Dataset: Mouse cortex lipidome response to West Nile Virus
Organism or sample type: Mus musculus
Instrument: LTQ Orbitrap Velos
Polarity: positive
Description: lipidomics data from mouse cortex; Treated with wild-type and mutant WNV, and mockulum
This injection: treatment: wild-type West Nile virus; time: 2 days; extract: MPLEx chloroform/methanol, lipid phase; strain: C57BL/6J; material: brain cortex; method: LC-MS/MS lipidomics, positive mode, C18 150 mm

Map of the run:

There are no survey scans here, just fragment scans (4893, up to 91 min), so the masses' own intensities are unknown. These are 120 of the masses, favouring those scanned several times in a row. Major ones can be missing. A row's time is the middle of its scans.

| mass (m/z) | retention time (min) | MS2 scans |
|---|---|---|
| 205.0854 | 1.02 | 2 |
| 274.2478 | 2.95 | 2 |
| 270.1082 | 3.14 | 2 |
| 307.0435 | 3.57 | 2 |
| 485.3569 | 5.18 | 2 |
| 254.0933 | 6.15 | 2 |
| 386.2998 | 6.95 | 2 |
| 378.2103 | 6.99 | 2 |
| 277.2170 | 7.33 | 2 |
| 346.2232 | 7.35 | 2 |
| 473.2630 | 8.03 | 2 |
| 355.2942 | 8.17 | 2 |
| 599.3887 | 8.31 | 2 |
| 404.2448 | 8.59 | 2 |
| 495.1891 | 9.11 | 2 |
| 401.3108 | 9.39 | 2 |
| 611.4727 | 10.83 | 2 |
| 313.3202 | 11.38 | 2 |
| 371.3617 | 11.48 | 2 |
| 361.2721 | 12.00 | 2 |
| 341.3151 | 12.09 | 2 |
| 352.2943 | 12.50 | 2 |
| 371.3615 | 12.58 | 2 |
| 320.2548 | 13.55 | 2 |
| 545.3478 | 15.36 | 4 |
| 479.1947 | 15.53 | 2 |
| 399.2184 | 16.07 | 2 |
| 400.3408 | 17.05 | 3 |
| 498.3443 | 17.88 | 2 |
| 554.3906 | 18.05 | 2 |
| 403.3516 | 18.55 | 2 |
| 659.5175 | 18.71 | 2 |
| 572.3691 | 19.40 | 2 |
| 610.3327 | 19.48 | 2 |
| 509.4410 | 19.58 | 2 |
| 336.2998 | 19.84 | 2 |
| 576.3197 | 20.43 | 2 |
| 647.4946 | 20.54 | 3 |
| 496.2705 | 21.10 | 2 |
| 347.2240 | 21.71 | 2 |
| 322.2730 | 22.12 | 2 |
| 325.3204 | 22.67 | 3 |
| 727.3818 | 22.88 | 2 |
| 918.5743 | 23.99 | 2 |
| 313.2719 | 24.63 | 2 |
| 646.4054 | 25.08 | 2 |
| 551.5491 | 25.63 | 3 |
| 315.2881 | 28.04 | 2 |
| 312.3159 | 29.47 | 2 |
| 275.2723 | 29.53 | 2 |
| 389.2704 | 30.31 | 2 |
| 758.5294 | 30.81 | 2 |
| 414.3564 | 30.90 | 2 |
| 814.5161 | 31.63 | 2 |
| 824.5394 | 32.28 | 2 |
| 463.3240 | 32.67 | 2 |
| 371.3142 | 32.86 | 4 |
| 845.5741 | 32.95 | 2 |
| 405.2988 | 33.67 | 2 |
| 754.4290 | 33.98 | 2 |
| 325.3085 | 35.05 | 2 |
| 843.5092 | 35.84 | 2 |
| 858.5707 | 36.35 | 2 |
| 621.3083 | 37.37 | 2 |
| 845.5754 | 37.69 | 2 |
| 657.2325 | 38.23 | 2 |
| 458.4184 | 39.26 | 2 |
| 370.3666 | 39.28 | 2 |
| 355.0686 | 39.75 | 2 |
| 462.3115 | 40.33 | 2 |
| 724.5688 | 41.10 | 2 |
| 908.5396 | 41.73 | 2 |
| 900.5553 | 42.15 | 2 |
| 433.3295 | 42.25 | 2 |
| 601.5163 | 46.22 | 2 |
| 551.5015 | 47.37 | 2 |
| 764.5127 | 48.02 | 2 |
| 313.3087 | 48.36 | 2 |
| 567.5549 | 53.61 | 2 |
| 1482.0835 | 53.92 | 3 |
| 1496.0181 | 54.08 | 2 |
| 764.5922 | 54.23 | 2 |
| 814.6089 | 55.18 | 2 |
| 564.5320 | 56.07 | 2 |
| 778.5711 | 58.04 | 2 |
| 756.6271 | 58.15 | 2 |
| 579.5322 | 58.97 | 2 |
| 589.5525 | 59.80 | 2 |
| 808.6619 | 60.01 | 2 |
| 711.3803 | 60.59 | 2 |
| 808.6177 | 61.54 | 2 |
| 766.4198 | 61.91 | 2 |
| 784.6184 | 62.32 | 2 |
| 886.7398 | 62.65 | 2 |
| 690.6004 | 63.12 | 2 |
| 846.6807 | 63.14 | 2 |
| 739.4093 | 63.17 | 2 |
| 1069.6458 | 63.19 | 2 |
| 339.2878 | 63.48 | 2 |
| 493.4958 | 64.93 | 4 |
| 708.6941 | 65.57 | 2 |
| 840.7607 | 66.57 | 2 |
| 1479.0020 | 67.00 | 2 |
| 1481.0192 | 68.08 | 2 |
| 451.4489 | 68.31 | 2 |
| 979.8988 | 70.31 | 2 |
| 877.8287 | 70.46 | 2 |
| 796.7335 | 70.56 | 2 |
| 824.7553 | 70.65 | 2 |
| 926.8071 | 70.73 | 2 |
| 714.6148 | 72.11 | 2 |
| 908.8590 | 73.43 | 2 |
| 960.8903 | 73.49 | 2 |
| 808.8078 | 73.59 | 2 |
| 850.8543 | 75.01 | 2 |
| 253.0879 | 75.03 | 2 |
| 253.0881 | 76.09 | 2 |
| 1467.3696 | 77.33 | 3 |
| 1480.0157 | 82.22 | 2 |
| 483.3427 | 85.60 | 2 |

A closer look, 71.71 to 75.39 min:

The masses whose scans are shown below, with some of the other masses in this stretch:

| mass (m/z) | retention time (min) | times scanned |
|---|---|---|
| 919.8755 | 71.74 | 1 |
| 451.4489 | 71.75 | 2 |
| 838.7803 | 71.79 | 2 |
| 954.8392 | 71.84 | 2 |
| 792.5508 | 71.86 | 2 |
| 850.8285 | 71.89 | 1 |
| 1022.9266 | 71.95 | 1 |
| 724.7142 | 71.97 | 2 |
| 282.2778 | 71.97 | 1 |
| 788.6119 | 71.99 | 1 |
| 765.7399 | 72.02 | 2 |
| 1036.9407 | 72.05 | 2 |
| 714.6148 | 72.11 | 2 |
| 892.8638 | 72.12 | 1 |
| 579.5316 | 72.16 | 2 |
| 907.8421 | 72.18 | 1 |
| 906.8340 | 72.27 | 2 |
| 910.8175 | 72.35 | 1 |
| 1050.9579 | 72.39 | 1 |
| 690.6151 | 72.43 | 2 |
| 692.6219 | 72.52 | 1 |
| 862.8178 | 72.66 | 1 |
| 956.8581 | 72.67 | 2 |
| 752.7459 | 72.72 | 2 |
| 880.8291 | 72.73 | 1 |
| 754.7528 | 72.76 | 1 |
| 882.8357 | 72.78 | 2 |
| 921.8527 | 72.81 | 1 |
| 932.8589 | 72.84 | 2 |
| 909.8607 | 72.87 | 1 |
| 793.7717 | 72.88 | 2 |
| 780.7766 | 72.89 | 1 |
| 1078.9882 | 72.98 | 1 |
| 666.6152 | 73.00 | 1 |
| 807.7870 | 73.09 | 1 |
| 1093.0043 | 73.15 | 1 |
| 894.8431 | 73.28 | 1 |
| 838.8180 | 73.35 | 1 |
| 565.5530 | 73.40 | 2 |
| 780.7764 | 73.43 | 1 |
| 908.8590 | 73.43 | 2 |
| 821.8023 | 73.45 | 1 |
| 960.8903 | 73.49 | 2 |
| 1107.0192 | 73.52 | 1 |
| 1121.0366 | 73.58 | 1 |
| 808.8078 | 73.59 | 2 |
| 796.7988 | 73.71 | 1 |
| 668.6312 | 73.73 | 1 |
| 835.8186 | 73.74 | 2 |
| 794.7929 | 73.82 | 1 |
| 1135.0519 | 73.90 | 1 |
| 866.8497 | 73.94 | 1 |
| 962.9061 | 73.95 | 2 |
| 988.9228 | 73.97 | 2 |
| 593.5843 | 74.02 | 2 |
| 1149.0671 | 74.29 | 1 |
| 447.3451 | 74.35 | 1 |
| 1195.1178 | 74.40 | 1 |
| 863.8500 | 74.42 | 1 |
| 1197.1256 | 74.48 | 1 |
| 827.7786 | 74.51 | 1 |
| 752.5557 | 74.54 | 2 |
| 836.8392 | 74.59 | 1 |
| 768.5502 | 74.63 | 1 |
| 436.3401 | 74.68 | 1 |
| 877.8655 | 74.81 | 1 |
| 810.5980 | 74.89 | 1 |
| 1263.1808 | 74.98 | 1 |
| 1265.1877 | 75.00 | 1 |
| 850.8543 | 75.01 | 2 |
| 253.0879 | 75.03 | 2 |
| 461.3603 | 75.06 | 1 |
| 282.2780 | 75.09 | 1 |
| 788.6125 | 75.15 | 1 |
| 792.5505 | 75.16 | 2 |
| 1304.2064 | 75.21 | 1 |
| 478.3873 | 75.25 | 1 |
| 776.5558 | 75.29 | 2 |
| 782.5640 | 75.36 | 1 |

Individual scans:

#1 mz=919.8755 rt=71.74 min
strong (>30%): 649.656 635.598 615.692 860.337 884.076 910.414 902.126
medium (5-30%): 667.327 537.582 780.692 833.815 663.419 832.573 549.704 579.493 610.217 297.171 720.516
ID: Tentative composition C58H115N2O5+. A better scan would help confirm this.

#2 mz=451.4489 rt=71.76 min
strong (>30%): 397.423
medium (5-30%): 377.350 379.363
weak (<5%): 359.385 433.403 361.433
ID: Tentative composition C30H59O2+. A better scan would help confirm this.

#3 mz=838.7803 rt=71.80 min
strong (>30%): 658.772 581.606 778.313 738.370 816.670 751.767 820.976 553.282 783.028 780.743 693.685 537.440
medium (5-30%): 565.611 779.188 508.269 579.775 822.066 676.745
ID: Tentative composition C52H104NO6+. A better scan would help confirm this.

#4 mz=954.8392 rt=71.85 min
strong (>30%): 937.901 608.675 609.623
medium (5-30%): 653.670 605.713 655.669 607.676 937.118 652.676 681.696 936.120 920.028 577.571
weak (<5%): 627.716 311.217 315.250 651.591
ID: Tentative composition C61H112NO6+. A better scan would help confirm this.

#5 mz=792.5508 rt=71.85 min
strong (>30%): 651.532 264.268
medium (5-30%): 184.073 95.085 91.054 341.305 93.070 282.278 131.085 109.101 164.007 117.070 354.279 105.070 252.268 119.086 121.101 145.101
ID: Composition C45H79NO8P+; not identified further.
Fragment ions:
  91.054: C7H7+
  93.070: C7H9+
  95.085: C7H11+
  105.070: C8H9+
  109.101: C8H13+
  117.070: C9H9+
  119.086: C9H11+
  121.101: C9H13+
  131.085: C10H11+
  145.101: C11H13+
  184.073: C5H15NO4P+
  252.268: C17H34N+
  264.268: C18H34N+
  282.278: C18H36NO+
  341.305: C21H41O3+
  354.279: C24H36NO+

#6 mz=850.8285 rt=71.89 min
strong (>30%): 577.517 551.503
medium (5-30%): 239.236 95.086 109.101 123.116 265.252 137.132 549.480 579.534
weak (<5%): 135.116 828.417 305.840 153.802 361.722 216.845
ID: Fragments with one fitting formula: 137.132 C10H17+, 123.116 C9H15+, 109.101 C8H13+, 95.086 C7H11+.

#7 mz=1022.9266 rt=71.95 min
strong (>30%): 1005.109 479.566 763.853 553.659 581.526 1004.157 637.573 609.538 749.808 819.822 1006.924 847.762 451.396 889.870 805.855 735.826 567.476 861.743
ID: Tentative composition C63H124NO8+. A better scan would help confirm this.

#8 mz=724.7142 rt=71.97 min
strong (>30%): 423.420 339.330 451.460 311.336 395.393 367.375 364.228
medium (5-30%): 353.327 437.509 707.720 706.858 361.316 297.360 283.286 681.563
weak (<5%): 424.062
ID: Tentative composition C46H94NO4+.

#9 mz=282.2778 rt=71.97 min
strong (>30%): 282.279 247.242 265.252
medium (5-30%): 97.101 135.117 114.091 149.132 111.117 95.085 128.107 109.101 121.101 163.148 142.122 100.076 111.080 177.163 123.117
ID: A weak lead: FA 18:1 amide, C18H35NO, [M+H]+.
Fragment ions:
  95.085: C7H11+
  97.101: C7H13+
  100.076: C5H10NO+
  109.101: C8H13+
  111.080: C7H11O+
  111.117: C8H15+
  114.091: C6H12NO+
  121.101: C9H13+
  123.117: C9H15+
  128.107: C7H14NO+
  135.117: C10H15+
  142.122: C8H16NO+
  149.132: C11H17+
  247.242: C18H31+ (H2O + NH3 lost)
  265.252: C18H33O+ (NH3 lost)
  282.279: C18H36NO+ (precursor)

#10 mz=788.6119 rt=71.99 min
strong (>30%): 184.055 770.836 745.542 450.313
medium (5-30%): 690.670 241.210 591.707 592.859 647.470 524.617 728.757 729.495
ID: Tentative composition C44H87NO8P+. A better scan would help confirm this.

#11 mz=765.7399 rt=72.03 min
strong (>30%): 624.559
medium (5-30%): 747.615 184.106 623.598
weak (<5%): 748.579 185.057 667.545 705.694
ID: Tentative composition C48H97N2O4+. This ion alone may not settle the call.

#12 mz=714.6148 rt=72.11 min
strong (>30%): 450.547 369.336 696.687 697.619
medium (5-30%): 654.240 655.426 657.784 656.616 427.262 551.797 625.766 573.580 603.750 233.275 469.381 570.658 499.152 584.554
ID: Tentative composition C49H80NO2+. A better scan would help confirm this.

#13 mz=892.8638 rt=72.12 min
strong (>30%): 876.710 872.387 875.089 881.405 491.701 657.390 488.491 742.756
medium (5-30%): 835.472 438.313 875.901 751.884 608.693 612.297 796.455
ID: Tentative composition C57H114NO5+. A better scan would help confirm this.

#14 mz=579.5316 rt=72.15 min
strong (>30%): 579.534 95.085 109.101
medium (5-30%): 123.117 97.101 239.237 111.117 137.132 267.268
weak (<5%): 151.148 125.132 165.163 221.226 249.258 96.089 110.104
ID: Tentative composition C37H71O4+.
Fragment ions:
  95.085: C7H11+
  97.101: C7H13+
  109.101: C8H13+
  111.117: C8H15+
  123.117: C9H15+
  125.132: C9H17+
  137.132: C10H17+
  151.148: C11H19+
  165.163: C12H21+
  221.226: C16H29+
  239.237: C16H31O+
  249.258: C18H33+
  267.268: C18H35O+
  579.534: C37H71O4+ (precursor)

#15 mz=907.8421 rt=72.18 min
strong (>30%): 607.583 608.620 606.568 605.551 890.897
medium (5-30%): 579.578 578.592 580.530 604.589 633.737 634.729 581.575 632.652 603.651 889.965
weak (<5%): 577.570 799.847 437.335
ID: Tentative composition C56H111N2O6+. This ion alone may not settle the call.

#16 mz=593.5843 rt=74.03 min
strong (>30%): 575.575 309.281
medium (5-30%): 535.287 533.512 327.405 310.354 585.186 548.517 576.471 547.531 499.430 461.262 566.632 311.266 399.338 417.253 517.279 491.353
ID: Tentative composition C39H77O3+.

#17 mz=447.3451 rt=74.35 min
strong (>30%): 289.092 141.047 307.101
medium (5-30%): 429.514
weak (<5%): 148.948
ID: Tentative composition C28H47O4+. A better scan would help confirm this. Some main peaks are unassigned, so the spectrum may be mixed.

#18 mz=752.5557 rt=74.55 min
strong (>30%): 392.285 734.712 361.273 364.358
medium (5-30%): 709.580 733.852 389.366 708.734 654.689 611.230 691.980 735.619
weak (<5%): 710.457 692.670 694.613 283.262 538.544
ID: Tentative composition C43H79NO7P+. Likely class: Glycerophospholipids.
Fragment ions:
  361.273: C23H37O3+
  364.358: C24H46NO+

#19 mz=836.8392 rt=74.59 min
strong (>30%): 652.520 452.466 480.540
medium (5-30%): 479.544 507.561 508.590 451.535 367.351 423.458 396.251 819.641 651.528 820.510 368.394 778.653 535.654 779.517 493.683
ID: Tentative composition C54H110NO4+. A better scan would help confirm this. Some main peaks are unassigned, so the spectrum may be mixed.

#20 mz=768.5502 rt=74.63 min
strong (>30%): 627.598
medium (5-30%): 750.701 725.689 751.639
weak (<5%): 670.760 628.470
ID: Tentative composition C43H79NO8P+.

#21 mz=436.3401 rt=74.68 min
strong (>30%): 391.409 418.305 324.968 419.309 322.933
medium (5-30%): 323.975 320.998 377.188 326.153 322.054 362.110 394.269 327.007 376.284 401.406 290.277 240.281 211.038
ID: Tentative composition C26H46NO4+. Some main peaks are unassigned, so the spectrum may be mixed.

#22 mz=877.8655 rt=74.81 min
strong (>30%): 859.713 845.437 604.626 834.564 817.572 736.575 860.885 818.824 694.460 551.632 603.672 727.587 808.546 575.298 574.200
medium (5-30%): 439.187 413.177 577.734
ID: Tentative composition C56H113N2O4+. This ion alone may not settle the call.

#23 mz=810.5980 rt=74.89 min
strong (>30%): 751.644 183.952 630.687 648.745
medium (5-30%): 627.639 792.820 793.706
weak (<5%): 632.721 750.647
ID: Tentative composition C46H85NO8P+. Some main peaks are unassigned, so the spectrum may be mixed.

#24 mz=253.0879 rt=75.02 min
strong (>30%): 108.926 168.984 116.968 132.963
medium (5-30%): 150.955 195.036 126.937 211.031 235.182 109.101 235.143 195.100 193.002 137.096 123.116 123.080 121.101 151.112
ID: Fragments with one fitting formula: 151.112 C10H15O+, 137.096 C9H13O+, 123.116 C9H15+, 123.080 C8H11O+, 121.101 C9H13+, 109.101 C8H13+.

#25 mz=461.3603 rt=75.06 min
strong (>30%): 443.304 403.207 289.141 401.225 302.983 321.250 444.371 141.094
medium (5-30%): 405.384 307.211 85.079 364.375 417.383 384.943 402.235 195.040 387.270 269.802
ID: Not annotated.

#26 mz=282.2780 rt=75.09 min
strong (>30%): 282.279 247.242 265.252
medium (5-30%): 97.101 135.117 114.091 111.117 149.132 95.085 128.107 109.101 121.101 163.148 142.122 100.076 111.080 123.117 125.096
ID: A weak lead: FA 18:1 amide, C18H35NO, [M+H]+.
Fragment ions:
  95.085: C7H11+
  97.101: C7H13+
  100.076: C5H10NO+
  109.101: C8H13+
  111.080: C7H11O+
  111.117: C8H15+
  114.091: C6H12NO+
  121.101: C9H13+
  123.117: C9H15+
  125.096: C8H13O+
  128.107: C7H14NO+
  135.117: C10H15+
  142.122: C8H16NO+
  149.132: C11H17+
  247.242: C18H31+ (H2O + NH3 lost)
  265.252: C18H33O+ (NH3 lost)
  282.279: C18H36NO+ (precursor)

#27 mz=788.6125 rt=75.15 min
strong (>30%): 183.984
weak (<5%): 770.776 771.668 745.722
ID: Tentative composition C44H87NO8P+.

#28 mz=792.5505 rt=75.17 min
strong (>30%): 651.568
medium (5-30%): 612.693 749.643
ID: Composition C45H79NO8P+; not identified further. A better scan would help confirm this.
Fragment ions:
  651.568: C44H75O3+

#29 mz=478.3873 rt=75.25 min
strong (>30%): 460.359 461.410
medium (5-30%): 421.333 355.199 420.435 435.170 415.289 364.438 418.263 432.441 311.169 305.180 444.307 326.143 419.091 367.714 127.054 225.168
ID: Tentative composition C29H52NO4+.

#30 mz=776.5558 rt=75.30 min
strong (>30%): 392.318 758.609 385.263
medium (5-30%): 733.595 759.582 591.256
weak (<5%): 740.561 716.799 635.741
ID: Tentative composition C45H79NO7P+. A better scan would help confirm this.

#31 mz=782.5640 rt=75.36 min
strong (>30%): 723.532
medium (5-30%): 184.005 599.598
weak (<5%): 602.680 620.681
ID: A weak lead: PC 36:4, C44H81NO8P, [M]+. A better scan would help confirm this.
Fragment ions:
  723.532: C42H76O7P+ (C2H5NO lost)

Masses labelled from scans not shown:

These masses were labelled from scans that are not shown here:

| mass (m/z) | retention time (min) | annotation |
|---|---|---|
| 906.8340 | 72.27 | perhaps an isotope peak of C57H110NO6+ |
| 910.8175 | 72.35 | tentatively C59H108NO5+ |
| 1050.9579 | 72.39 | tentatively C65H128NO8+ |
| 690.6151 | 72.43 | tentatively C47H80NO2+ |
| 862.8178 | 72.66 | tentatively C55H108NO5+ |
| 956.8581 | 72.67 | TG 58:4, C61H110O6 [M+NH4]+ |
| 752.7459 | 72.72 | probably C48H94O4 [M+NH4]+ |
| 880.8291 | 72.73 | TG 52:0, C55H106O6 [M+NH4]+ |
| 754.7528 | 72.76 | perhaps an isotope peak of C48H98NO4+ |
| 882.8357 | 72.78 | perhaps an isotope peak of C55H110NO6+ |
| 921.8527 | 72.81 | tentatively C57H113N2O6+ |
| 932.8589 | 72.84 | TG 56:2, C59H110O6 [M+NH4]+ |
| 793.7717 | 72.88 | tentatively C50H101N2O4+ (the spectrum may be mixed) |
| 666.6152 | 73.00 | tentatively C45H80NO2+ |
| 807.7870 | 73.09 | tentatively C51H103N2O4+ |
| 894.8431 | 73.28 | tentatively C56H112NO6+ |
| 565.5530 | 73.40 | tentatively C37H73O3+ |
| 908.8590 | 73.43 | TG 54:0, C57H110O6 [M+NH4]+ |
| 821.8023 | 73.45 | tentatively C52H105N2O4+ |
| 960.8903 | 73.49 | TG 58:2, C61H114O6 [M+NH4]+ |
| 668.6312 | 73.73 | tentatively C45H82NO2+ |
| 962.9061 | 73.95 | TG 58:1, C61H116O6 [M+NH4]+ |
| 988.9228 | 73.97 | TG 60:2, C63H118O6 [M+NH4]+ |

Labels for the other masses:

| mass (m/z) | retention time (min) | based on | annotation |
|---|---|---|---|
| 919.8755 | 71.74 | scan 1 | tentatively C58H115N2O5+ |
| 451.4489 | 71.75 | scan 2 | tentatively C30H59O2+ |
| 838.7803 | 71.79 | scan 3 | tentatively C52H104NO6+ |
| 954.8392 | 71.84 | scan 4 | tentatively C61H112NO6+ |
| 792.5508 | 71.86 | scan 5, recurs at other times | C45H79NO8P+ (perhaps background, or a peak's tail) |
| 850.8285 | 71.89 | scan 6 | unlabelled |
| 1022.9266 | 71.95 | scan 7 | tentatively C63H124NO8+ |
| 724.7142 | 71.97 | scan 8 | tentatively C46H94NO4+ |
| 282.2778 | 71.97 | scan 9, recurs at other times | tentatively FA 18:1 amide, C18H35NO [M+H]+, usually a lab contaminant (perhaps background, or a peak's tail) |
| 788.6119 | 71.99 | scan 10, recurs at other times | tentatively C44H87NO8P+ (perhaps background, or a peak's tail) |
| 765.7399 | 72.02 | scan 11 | tentatively C48H97N2O4+ |
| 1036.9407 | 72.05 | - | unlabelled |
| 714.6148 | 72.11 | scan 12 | tentatively C49H80NO2+ |
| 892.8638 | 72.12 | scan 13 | tentatively C57H114NO5+ |
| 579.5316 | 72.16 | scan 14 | tentatively C37H71O4+ |
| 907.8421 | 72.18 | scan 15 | tentatively C56H111N2O6+ |
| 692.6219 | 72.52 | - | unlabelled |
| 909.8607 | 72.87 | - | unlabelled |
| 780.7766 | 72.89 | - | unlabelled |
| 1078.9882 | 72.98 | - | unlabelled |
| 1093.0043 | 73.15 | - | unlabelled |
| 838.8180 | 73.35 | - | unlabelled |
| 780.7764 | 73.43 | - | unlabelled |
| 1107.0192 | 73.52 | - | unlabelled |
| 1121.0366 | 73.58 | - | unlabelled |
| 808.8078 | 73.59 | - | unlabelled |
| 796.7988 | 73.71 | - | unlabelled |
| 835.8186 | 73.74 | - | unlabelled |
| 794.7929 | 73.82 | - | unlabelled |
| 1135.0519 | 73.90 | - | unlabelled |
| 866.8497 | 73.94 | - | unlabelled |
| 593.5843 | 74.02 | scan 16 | tentatively C39H77O3+ |
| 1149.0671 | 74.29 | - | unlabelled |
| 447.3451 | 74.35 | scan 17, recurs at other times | tentatively C28H47O4+ (the spectrum may be mixed) (perhaps background, or a peak's tail) |
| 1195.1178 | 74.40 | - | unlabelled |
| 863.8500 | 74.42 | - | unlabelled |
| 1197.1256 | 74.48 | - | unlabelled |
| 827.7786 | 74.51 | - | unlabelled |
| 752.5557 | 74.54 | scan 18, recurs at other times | tentatively C43H79NO7P+ (perhaps background, or a peak's tail) |
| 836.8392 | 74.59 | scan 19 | tentatively C54H110NO4+ (the spectrum may be mixed) |
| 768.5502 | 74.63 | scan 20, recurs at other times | tentatively C43H79NO8P+ (perhaps background, or a peak's tail) |
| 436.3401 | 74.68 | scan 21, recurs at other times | tentatively C26H46NO4+ (the spectrum may be mixed) (perhaps background, or a peak's tail) |
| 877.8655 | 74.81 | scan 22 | tentatively C56H113N2O4+ |
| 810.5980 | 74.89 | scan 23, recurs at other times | tentatively C46H85NO8P+ (the spectrum may be mixed) (perhaps background, or a peak's tail) |
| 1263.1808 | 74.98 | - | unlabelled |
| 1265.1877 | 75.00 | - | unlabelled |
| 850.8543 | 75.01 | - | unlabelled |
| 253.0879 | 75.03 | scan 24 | unlabelled |
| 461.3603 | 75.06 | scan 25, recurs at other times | unlabelled (perhaps background, or a peak's tail) |
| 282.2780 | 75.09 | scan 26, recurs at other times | tentatively FA 18:1 amide, C18H35NO [M+H]+, usually a lab contaminant (perhaps background, or a peak's tail) |
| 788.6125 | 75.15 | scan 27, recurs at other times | tentatively C44H87NO8P+ (perhaps background, or a peak's tail) |
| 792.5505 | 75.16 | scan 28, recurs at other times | probably C45H79NO8P+ (perhaps background, or a peak's tail) |
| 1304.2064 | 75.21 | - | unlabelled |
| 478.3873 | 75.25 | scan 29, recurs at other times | tentatively C29H52NO4+ (perhaps background, or a peak's tail) |
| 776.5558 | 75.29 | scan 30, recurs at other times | tentatively C45H79NO7P+ (perhaps background, or a peak's tail) |
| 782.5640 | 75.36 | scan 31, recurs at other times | tentatively PC 36:4, C44H81NO8P [M]+ (perhaps background, or a peak's tail) |